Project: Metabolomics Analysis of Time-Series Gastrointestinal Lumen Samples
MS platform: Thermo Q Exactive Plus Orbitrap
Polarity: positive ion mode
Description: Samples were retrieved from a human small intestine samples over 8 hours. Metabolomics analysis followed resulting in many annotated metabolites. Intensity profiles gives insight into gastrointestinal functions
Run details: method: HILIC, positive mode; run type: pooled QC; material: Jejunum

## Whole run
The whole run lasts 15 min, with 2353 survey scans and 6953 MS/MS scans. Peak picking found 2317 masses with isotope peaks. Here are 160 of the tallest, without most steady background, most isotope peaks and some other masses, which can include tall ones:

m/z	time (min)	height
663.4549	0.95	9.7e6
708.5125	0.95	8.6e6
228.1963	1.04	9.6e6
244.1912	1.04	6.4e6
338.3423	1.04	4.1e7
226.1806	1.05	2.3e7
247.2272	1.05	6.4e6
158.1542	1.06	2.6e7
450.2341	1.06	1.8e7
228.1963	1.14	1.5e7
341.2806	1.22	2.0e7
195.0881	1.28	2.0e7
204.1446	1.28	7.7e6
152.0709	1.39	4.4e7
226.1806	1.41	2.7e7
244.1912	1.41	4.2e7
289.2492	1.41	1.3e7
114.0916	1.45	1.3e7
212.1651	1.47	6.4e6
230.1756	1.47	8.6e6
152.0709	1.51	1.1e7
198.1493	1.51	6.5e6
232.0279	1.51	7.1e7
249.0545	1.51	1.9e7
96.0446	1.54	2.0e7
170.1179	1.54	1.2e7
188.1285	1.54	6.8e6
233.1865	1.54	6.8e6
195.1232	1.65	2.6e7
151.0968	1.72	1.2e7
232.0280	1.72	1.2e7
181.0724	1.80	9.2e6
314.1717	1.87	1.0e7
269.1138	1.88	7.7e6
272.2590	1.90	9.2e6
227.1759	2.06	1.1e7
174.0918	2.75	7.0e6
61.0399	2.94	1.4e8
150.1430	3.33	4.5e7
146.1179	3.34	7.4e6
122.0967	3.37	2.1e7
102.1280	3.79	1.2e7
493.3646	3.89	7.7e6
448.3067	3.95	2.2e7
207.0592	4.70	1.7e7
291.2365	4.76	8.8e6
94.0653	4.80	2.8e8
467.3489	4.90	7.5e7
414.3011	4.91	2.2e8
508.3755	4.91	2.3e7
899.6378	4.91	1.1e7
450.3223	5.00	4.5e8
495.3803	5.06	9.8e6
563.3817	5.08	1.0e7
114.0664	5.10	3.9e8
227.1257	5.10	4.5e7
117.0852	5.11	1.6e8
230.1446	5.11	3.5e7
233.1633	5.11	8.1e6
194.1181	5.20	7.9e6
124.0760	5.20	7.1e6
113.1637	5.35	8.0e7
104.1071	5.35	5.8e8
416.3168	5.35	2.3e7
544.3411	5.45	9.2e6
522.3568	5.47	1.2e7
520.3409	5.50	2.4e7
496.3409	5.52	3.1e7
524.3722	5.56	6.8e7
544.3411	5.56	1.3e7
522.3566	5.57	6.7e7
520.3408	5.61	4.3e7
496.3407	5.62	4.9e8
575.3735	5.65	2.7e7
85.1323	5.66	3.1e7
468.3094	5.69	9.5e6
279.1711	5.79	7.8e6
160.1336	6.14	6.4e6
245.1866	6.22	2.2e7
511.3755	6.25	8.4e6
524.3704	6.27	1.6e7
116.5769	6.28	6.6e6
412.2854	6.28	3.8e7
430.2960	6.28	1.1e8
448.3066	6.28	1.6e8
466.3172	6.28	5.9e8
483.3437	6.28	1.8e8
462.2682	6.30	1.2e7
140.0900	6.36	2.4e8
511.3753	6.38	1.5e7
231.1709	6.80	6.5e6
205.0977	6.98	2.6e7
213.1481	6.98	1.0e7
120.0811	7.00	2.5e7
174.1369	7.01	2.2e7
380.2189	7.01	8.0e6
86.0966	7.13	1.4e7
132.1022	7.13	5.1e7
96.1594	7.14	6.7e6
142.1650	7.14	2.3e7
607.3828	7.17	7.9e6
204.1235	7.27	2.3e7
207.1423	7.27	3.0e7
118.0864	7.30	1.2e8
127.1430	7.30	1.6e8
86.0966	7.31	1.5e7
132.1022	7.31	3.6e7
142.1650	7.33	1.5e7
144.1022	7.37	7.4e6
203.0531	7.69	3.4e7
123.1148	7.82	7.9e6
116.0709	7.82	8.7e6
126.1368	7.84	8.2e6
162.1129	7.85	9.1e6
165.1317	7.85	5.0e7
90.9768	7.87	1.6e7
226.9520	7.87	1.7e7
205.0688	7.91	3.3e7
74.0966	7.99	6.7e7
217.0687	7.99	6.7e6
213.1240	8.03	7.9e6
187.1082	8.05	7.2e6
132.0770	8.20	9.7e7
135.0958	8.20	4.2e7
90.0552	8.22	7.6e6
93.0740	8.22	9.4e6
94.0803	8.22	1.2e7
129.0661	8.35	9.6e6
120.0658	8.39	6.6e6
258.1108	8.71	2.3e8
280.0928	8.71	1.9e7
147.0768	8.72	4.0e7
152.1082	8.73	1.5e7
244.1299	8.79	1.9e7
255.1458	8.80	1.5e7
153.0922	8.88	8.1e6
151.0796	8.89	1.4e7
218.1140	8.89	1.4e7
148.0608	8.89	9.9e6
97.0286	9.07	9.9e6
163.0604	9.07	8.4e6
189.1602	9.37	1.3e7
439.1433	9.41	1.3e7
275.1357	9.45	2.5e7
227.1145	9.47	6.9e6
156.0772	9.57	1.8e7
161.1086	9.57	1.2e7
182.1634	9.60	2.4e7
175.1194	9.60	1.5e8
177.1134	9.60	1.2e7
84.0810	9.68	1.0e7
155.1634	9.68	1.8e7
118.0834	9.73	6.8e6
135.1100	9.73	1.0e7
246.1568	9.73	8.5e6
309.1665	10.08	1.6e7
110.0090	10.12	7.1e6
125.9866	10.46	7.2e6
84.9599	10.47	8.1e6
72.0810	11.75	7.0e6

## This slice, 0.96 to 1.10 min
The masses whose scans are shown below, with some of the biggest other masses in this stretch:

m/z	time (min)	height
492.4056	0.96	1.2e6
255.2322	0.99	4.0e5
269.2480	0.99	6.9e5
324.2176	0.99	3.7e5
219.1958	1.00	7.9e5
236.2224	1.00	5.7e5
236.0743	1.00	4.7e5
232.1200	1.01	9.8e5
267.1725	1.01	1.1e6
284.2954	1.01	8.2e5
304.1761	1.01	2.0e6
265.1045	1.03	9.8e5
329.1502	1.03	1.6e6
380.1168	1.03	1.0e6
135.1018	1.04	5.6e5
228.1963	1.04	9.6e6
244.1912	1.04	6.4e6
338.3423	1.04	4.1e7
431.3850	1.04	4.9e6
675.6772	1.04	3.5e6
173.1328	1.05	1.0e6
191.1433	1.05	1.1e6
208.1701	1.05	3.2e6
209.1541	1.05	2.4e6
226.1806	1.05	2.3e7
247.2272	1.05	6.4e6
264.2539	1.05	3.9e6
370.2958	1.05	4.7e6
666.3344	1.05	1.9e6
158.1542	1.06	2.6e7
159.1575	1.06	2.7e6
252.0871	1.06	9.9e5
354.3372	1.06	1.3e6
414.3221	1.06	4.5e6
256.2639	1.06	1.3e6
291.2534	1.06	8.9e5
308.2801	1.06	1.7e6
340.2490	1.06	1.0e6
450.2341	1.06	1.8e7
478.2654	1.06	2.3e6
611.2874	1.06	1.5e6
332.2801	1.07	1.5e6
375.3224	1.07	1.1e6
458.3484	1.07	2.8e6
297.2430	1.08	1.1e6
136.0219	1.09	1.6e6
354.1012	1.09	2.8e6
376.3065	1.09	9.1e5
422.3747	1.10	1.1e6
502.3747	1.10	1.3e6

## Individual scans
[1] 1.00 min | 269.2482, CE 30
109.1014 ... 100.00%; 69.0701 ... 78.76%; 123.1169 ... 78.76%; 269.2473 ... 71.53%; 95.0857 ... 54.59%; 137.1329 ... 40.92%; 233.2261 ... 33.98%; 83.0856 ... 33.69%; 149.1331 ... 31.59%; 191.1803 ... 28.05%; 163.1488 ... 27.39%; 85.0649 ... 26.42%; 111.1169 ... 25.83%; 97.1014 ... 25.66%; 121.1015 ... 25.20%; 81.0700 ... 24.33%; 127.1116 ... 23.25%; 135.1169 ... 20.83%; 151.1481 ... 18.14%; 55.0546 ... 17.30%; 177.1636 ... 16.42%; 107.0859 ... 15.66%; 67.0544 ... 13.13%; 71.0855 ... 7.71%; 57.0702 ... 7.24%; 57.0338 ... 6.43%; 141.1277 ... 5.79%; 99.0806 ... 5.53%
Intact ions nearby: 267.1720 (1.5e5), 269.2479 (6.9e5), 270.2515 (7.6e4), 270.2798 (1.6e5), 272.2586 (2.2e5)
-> Likely formula C17H32O2 ([M+H]+, ion C17H33O2+). (p = 0.86).
Candidates for C17H32O2 [M+H]+, with the chance of each: CC(O)CC1C(C)(O)CCC2C(C)(C)CCCC21C (0.16) | not listed (0.84)
Annotated peaks: 269.2473 precursor | 233.2261 C17H29+ | 191.1803 C14H23+ | 151.1481 C11H19+ | 141.1277 C9H17O+ | 137.1329 C10H17+ | 135.1169 C10H15+ | 127.1116 C8H15O+ | 123.1169 C9H15+ | 121.1015 C9H13+ | 111.1169 C8H15+ | 109.1014 C8H13+ | 107.0859 C8H11+ | 99.0806 C6H11O+ | 97.1014 C7H13+ | 95.0857 C7H11+ | 85.0649 C5H9O+ | 83.0856 C6H11+ | 81.0700 C6H9+ | 71.0855 C5H11+ | 69.0701 C5H9+ | 67.0544 C5H7+ | 57.0702 C4H9+ | 57.0338 C3H5O+ | 55.0546 C4H7+

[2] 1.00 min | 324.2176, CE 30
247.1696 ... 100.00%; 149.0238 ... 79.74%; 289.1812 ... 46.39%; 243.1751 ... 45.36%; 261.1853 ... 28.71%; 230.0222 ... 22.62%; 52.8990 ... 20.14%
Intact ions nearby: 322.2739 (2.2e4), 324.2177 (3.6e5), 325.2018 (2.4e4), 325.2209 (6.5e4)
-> Composition C18H30NO4+; not identified further. (p = 0.99).
Annotated peaks: 289.1812 C18H25O3+ | 261.1853 C17H25O2+ | 247.1696 C16H23O2+ | 243.1751 C17H23O+ | 149.0238 C8H5O3+

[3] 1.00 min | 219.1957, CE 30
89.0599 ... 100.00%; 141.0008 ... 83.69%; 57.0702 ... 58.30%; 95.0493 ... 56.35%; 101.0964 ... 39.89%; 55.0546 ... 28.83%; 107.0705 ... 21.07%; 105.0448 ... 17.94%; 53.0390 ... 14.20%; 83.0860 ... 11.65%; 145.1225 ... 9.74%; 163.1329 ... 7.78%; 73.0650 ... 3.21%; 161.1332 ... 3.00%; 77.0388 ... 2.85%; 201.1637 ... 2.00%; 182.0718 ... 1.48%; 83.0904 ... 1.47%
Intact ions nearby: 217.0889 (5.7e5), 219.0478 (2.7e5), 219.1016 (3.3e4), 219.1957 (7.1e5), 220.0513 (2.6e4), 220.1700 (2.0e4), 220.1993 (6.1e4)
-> [M+H]+ of C12H26O3; best candidate, uncertain: 1-[2-(2-butoxyethoxy)ethoxy]butane, CCCCOCCOCCOCCCC. (p = 0.66). Class: Organooxygen compounds.
Candidates for C12H26O3 [M+H]+, with the chance of each: 1-[2-(2-butoxyethoxy)ethoxy]butane, CCCCOCCOCCOCCCC (0.66) | not listed (0.34)
Annotated peaks: 163.1329 C8H19O3+ | 145.1225 C8H17O2+ | 107.0705 C4H11O3+ | 101.0964 C6H13O+ | 83.0860 C6H11+ | 57.0702 C4H9+ | 55.0546 C4H7+ | 53.0390 C4H5+

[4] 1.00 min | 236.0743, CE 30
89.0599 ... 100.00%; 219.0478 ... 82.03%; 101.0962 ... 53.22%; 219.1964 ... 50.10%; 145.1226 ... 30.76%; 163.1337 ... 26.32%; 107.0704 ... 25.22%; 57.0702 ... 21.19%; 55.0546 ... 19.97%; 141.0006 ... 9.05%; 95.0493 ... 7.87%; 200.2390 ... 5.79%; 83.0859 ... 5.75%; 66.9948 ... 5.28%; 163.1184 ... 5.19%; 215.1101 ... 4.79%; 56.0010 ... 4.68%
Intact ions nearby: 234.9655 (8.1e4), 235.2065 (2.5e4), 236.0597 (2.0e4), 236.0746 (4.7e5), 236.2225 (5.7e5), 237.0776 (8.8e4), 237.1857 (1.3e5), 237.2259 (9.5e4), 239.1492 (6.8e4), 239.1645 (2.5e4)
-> [M+NH4]+ of C12H10O2S; best candidate, uncertain: Diphenylsulfone, O=S(=O)(c1ccccc1)c1ccccc1. (p = 0.67) The spectrum may be mixed.
Candidates for C12H10O2S [M+NH4]+, with the chance of each: Diphenylsulfone, O=S(=O)(c1ccccc1)c1ccccc1 (0.67) | not listed (0.33)
Annotated peaks: 219.0478 C12H11O2S+ | 141.0006 C6H5O2S+ | 95.0493 C6H7O+ | 83.0859 C6H11+ | 57.0702 C4H9+ | 55.0546 C4H7+

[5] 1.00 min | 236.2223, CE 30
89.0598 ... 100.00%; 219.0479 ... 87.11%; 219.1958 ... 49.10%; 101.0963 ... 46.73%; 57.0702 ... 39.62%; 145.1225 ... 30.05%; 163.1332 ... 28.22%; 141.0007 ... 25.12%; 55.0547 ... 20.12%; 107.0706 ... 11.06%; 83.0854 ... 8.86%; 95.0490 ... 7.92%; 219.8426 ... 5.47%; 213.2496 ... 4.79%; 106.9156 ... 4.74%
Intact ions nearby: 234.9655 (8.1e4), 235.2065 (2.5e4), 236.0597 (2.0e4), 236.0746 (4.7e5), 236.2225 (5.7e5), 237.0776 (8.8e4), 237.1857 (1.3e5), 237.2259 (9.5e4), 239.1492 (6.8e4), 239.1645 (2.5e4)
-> Appears at about the same time as scan 3, and together they fit one molecule, C12H26O3, as [M+H]+ there and [M+NH4]+ here. [M+NH4]+ of C12H26O3, probably 1-[2-(2-butoxyethoxy)ethoxy]butane, CCCCOCCOCCOCCCC. (p = 0.71). Class: Organooxygen compounds.
Candidates for C12H26O3 [M+NH4]+, with the chance of each: 1-[2-(2-butoxyethoxy)ethoxy]butane, CCCCOCCOCCOCCCC (0.71) | not listed (0.29)
Annotated peaks: 219.1958 C12H27O3+ | 163.1332 C8H19O3+ | 107.0706 C4H11O3+ | 101.0963 C6H13O+ | 83.0854 C6H11+ | 57.0702 C4H9+ | 55.0547 C4H7+

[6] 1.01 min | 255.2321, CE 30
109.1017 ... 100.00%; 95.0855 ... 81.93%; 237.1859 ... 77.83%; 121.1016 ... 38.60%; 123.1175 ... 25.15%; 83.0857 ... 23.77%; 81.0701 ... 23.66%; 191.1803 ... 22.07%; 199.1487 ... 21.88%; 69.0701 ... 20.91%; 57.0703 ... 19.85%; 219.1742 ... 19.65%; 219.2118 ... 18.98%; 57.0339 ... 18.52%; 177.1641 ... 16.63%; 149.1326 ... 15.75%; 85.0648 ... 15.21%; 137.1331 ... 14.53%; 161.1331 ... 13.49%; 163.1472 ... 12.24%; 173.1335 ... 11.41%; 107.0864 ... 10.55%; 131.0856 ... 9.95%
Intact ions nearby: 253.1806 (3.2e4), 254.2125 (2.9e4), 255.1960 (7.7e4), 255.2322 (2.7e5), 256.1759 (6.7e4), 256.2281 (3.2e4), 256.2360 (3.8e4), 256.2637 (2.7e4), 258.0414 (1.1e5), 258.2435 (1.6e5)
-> Losses from the precursor: 2 H2O to 219.2118. By mass alone: 137.1331 C10H17+, 123.1175 C9H15+, 109.1017 C8H13+, 95.0855 C7H11+, 85.0648 C5H9O+, 83.0857 C6H11+, 81.0701 C6H9+, 69.0701 C5H9+, 57.0703 C4H9+, 57.0339 C3H5O+.

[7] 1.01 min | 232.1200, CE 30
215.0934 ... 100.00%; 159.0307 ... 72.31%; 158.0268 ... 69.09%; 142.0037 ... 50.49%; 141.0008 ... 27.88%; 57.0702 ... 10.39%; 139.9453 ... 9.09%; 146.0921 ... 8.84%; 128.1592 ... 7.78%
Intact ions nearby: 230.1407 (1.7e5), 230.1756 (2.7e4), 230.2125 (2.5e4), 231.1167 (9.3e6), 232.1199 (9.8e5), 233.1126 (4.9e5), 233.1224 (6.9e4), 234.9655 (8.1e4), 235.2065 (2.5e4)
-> Losses from the precursor: NH3 to 215.0934. By mass alone: 57.0702 C4H9+.

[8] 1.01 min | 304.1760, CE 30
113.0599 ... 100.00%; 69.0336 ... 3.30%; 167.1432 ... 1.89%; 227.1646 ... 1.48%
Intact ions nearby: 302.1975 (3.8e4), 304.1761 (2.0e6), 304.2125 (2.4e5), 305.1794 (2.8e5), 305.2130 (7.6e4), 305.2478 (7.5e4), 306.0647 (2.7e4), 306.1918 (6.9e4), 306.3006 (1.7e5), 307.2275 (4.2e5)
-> [M+NH4]+ of C14H22O6, probably C=C(C)C(=O)OCCOCCOCCOC(=O)C(=C)C. (p = 0.74). Class: Carboxylic acids and derivatives.
Candidates for C14H22O6 [M+NH4]+, with the chance of each: C=C(C)C(=O)OCCOCCOCCOC(=O)C(=C)C (0.74) | not listed (0.26)
Annotated peaks: 113.0599 C6H9O2+

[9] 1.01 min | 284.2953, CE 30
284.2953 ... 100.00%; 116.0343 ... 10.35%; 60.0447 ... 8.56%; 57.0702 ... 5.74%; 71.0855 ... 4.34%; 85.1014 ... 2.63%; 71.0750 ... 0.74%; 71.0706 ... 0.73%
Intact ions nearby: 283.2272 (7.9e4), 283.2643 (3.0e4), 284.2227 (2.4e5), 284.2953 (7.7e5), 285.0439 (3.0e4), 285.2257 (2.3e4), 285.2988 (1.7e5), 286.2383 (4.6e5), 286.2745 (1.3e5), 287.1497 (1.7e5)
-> Likely formula C18H37NO ([M+H]+, ion C18H38NO+). (p = 0.92).
Candidates for C18H37NO [M+H]+, with the chance of each: N-hexadecylacetamide, CCCCCCCCCCCCCCCCNC(C)=O (0.40) | not listed (0.60)
Annotated peaks: 284.2953 precursor | 85.1014 C6H13+ | 71.0855 C5H11+ | 60.0447 C2H6NO+ | 57.0702 C4H9+

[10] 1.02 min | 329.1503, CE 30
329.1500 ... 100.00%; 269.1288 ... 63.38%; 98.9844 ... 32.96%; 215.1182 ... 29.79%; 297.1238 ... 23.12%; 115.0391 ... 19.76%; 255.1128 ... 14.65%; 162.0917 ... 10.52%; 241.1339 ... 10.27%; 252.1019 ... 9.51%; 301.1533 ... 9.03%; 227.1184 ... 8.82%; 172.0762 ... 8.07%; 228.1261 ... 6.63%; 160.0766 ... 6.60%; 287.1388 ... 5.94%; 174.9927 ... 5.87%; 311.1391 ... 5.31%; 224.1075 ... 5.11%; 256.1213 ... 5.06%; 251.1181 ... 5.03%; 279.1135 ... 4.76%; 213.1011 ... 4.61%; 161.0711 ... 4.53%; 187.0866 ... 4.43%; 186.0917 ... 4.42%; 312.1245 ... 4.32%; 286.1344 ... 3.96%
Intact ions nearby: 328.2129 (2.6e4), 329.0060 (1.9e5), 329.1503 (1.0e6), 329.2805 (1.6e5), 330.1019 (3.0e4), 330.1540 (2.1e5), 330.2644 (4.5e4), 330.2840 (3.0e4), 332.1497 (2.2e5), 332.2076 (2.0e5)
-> Composition C18H21N2O4+; not identified further. (p = 0.98).
Annotated peaks: 329.1500 precursor | 312.1245 C18H18NO4+ | 311.1391 C18H19N2O3+ | 297.1238 C17H17N2O3+ | 287.1388 C16H19N2O3+ | 279.1135 C17H15N2O2+ | 269.1288 C16H17N2O2+ | 255.1128 C15H15N2O2+ | 252.1019 C16H14NO2+ | 251.1181 C16H15N2O+ | 241.1339 C15H17N2O+ | 228.1261 C14H16N2O+• | 227.1184 C14H15N2O+ | 224.1075 C15H14NO+ | 215.1182 C13H15N2O+ | 187.0866 C11H11N2O+ | 186.0917 C12H12NO+ | 172.0762 C11H10NO+ | 162.0917 C10H12NO+ | 161.0711 C9H9N2O+ | 160.0766 C10H10NO+ | 115.0391 C5H7O3+

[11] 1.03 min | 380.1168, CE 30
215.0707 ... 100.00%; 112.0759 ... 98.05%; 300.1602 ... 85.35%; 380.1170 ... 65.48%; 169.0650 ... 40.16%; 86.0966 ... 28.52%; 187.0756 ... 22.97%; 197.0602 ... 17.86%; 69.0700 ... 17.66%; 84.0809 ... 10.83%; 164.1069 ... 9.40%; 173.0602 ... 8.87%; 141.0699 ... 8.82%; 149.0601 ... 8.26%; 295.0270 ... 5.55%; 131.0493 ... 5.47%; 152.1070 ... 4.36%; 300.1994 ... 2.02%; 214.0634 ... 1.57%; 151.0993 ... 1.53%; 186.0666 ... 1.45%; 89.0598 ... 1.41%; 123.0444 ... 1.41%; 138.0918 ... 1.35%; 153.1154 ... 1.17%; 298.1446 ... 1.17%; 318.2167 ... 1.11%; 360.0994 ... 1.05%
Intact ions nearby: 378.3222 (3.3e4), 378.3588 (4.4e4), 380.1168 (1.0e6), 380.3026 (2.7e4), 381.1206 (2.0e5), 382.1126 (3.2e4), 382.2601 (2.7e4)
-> Likely formula C18H21NO6S ([M+H]+, ion C18H22NO6S+). (p = 0.72).
Candidates for C18H21NO6S [M+H]+, with the chance of each: O=C(C=CC=CC=Cc1ccc(OS(=O)(=O)O)c(O)c1)N1CCCCC1 (in silico) (0.05) | O=C(C=CC=CC=Cc1ccc(O)c(OS(=O)(=O)O)c1)N1CCCCC1 (in silico) (0.05) | not listed (0.90)
Annotated peaks: 380.1170 precursor | 300.1602 C18H22NO3+ | 295.0270 C13H11O6S+ | 215.0707 C13H11O3+ | 197.0602 C13H9O2+ | 187.0756 C12H11O2+ | 173.0602 C11H9O2+ | 169.0650 C12H9O+ | 164.1069 C10H14NO+ | 152.1070 C9H14NO+ | 149.0601 C9H9O2+ | 141.0699 C11H9+ | 131.0493 C9H7O+ | 112.0759 C6H10NO+ | 86.0966 C5H12N+ | 84.0809 C5H10N+ | 69.0700 C5H9+

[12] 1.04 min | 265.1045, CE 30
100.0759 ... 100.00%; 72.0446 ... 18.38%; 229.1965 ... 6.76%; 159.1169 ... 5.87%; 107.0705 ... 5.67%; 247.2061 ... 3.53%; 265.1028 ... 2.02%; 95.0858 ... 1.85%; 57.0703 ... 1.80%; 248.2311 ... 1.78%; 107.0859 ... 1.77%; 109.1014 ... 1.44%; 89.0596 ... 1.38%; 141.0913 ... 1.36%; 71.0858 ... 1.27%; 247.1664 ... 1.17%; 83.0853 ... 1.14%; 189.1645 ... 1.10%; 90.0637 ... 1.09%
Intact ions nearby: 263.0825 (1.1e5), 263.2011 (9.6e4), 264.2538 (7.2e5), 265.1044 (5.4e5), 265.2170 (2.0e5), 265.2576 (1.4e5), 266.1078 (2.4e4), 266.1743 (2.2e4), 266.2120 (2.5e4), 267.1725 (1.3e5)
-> By mass alone: 107.0705 C4H11O3+, 100.0759 C5H10NO+, 72.0446 C3H6NO+. Tentative formulas, best first: C10H21N2O2S2+ 0.09.

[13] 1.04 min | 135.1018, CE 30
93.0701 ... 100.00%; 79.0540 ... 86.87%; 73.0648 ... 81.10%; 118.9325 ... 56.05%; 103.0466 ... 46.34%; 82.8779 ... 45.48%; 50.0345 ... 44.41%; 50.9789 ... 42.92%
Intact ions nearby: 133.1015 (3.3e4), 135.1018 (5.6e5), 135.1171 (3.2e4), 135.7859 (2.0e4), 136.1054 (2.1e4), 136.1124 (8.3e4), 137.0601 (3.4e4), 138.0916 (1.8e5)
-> Likely formula C6H14O3 ([M+H]+, ion C6H15O3+).

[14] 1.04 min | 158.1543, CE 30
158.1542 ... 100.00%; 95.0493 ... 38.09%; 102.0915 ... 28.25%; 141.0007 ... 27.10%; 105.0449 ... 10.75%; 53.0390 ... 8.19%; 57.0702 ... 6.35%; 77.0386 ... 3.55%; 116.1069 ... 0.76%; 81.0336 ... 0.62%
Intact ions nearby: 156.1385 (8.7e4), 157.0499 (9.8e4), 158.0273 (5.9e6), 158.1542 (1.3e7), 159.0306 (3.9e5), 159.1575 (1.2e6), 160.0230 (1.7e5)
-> Likely formula C9H19NO ([M+H]+, ion C9H20NO+).

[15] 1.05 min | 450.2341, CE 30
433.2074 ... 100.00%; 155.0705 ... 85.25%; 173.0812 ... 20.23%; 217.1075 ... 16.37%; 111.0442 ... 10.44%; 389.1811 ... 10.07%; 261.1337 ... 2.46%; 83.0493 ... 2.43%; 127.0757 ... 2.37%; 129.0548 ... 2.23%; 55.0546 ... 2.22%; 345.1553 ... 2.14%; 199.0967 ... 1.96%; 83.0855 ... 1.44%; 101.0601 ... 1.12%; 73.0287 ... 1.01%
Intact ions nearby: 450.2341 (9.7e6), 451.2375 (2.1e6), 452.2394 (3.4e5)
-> [M+NH4]+ of C20H32O10, probably 1,4,7,14,17,20-hexaoxacyclohexacosane-8,13,21,26-tetrone, O=C1CCCCC(=O)OCCOCCOC(=O)CCCCC(=O)OCCOCCO1. (p = 0.73). Class: Carboxylic acids and derivatives.
Candidates for C20H32O10 [M+NH4]+, with the chance of each: 1,4,7,14,17,20-hexaoxacyclohexacosane-8,13,21,26-tetrone, O=C1CCCCC(=O)OCCOCCOC(=O)CCCCC(=O)OCCOCCO1 (0.73) | not listed (0.27)
Annotated peaks: 433.2074 C20H33O10+ | 389.1811 C18H29O9+ | 217.1075 C10H17O5+ | 173.0812 C8H13O4+ | 155.0705 C8H11O3+ | 111.0442 C6H7O2+

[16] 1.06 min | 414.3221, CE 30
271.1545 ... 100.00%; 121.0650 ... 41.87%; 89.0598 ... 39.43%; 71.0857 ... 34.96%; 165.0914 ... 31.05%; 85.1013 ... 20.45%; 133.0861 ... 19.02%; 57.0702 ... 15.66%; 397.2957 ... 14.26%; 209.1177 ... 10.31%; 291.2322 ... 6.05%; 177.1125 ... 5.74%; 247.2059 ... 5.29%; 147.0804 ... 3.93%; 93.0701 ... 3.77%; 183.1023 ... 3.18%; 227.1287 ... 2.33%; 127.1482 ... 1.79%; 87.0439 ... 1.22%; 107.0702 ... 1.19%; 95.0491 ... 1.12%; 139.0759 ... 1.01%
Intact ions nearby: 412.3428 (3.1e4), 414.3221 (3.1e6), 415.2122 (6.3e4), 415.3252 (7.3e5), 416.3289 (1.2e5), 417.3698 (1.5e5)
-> Likely formula C23H40O5 ([M+NH4]+, ion C23H44NO5+). (p = 0.98).
Annotated peaks: 397.2957 C23H41O5+ | 271.1545 C14H23O5+ | 209.1177 C12H17O3+ | 165.0914 C10H13O2+ | 121.0650 C8H9O+ | 85.1013 C6H13+ | 71.0857 C5H11+ | 57.0702 C4H9+

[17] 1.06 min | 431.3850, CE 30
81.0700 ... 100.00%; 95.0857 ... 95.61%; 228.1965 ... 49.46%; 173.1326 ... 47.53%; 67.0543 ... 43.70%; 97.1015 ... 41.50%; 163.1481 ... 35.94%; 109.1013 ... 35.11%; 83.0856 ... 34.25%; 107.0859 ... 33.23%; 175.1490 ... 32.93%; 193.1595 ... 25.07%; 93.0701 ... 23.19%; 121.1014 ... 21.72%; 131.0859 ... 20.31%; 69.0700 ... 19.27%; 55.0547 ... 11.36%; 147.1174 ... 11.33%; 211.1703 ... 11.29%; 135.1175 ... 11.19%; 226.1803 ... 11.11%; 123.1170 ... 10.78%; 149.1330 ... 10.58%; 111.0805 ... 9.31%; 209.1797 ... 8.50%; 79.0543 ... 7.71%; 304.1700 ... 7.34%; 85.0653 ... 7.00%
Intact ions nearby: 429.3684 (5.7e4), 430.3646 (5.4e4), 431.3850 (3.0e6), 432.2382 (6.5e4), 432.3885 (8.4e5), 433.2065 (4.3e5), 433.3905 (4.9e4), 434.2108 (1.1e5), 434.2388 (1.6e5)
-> Best ion formula, uncertain: C24H51N2O4+. This scan alone may not settle the call. (p = 0.78).
Annotated peaks: 228.1965 C13H26NO2+ | 226.1803 C13H24NO2+ | 211.1703 C13H23O2+ | 193.1595 C13H21O+ | 175.1490 C13H19+ | 173.1326 C13H17+ | 163.1481 C12H19+ | 149.1330 C11H17+ | 147.1174 C11H15+ | 135.1175 C10H15+ | 131.0859 C10H11+ | 123.1170 C9H15+ | 121.1014 C9H13+ | 111.0805 C7H11O+ | 109.1013 C8H13+ | 107.0859 C8H11+ | 97.1015 C7H13+ | 95.0857 C7H11+ | 93.0701 C7H9+ | 85.0653 C5H9O+ | 83.0856 C6H11+ | 81.0700 C6H9+ | 79.0543 C6H7+ | 69.0700 C5H9+ | 67.0543 C5H7+ | 55.0547 C4H7+

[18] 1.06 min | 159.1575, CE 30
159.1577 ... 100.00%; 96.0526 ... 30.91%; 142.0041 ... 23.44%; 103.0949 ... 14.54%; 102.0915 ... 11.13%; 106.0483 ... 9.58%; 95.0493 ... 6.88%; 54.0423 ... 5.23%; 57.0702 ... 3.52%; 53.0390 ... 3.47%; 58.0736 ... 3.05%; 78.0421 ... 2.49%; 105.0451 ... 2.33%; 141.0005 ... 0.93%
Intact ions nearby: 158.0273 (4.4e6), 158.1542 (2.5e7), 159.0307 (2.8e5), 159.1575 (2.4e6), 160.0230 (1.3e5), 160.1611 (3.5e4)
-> Best ion formula, uncertain: C9H20NO+. What was isolated is the M+1 isotope of that ion.

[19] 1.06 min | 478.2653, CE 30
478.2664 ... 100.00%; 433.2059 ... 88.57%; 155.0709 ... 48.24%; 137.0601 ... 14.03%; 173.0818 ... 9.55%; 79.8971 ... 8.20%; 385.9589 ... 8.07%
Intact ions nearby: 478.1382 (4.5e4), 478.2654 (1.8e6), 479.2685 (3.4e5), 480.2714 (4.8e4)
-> By mass alone: 155.0709 C8H11O3+, 137.0601 C8H9O2+.

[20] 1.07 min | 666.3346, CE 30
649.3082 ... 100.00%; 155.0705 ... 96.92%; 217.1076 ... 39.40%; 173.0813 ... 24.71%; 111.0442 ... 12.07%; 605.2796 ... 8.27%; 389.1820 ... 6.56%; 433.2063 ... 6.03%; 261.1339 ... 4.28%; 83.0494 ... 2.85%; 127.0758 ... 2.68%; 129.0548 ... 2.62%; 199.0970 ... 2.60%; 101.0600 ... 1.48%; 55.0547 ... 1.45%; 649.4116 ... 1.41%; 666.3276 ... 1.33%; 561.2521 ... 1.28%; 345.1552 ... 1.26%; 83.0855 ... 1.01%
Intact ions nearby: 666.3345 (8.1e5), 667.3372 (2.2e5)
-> Likely formula C30H48O15 ([M+NH4]+, ion C30H52NO15+). (p = 0.94). Class: Carboxylic acids and derivatives.
Candidates for C30H48O15 [M+NH4]+, with the chance of each: O=C1CCCCC(=O)OCCOCCOC(=O)CCCCC(=O)OCCOCCOC(=O)CCCCC(=O)OCCOCCO1 (in silico) (0.21) | not listed (0.79)
Annotated peaks: 666.3276 precursor | 649.3082 C30H49O15+ | 389.1820 C18H29O9+ | 261.1339 C12H21O6+ | 217.1076 C10H17O5+ | 173.0813 C8H13O4+ | 155.0705 C8H11O3+ | 111.0442 C6H7O2+

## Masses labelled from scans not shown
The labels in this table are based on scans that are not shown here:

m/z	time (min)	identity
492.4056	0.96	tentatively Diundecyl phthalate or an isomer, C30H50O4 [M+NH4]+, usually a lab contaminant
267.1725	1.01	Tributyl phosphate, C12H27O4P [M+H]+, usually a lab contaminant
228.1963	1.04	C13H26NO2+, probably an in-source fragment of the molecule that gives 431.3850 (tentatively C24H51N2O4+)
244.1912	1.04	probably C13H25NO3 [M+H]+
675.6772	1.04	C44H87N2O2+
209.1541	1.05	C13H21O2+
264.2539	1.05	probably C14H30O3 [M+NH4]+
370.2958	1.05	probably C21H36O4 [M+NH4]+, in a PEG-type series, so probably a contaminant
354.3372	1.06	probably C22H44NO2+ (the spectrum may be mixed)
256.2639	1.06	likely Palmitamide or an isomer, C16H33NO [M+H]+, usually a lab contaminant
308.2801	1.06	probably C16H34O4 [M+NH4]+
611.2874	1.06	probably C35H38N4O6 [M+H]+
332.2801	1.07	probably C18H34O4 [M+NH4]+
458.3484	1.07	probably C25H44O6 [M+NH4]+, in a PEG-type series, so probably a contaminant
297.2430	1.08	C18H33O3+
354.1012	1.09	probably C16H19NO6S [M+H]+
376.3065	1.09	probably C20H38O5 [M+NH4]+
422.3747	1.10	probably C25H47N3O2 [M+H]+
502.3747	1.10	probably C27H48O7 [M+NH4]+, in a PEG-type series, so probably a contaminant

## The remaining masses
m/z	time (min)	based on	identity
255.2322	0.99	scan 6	unknown
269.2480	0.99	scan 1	probably C17H32O2 [M+H]+
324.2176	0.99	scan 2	C18H30NO4+
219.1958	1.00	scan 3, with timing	probably [M+H]+ of the molecule that gives 236.2224 (likely 1-[2-(2-butoxyethoxy)ethoxy]butane), usually a lab contaminant
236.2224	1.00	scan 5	likely 1-[2-(2-butoxyethoxy)ethoxy]butane, C12H26O3 [M+NH4]+, usually a lab contaminant
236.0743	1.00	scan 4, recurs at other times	tentatively Diphenylsulfone, C12H10O2S [M+NH4]+ (the spectrum may be mixed), usually a lab contaminant (perhaps background, or a peak's tail)
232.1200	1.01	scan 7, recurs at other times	unknown (perhaps background, or a peak's tail)
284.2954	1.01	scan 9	probably C18H37NO [M+H]+
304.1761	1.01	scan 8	likely C=C(C)C(=O)OCCOCCOCCOC(=O)C(=C)C, C14H22O6 [M+NH4]+, usually a lab contaminant
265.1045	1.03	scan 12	unknown
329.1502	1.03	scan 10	C18H21N2O4+
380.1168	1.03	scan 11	probably C18H21NO6S [M+H]+
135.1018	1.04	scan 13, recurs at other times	probably C6H14O3 [M+H]+ (perhaps background, or a peak's tail)
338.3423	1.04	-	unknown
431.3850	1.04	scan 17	tentatively C24H51N2O4+
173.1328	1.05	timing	probably an in-source fragment of the molecule that gives 431.3850 (tentatively C24H51N2O4+)
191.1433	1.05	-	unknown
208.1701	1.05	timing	probably [M+H-2H2O]+ of the molecule that gives 244.1912 (C13H25NO3)
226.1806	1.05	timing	probably [M+H-H2O]+ of the molecule that gives 244.1912 (C13H25NO3)
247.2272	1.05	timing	probably [M+H]+ of the molecule that gives 264.2539 (C14H30O3)
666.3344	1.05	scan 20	probably C30H48O15 [M+NH4]+
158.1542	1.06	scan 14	probably C9H19NO [M+H]+
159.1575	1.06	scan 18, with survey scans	probably an isotope peak of 158.1542
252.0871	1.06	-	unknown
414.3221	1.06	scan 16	probably C23H40O5 [M+NH4]+, in a PEG-type series, so probably a contaminant
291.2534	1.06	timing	probably [M+H]+ of the molecule that gives 308.2801 (C16H34O4)
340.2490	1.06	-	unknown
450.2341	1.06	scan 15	likely 1,4,7,14,17,20-hexaoxacyclohexacosane-8,13,21,26-tetrone, C20H32O10 [M+NH4]+, usually a lab contaminant
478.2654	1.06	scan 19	unknown
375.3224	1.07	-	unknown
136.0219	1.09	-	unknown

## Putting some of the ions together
- At 1.00 min, 2 masses probably come from one molecule, likely 1-[2-(2-butoxyethoxy)ethoxy]butane (C12H26O3), usually a lab contaminant: 236.2224 [M+NH4]+ and 219.1958 [M+H]+.
- At 1.04 min, 3 masses probably come from one molecule, C13H25NO3: 244.1912 [M+H]+, 226.1806 [M+H-H2O]+ and 208.1701 [M+H-2H2O]+.
- At 1.05 min, 2 masses probably come from one molecule, C14H30O3: 264.2539 [M+NH4]+ and 247.2272 [M+H]+.
- At 1.06 min, 2 masses probably come from one molecule, C16H34O4: 308.2801 [M+NH4]+ and 291.2534 [M+H]+.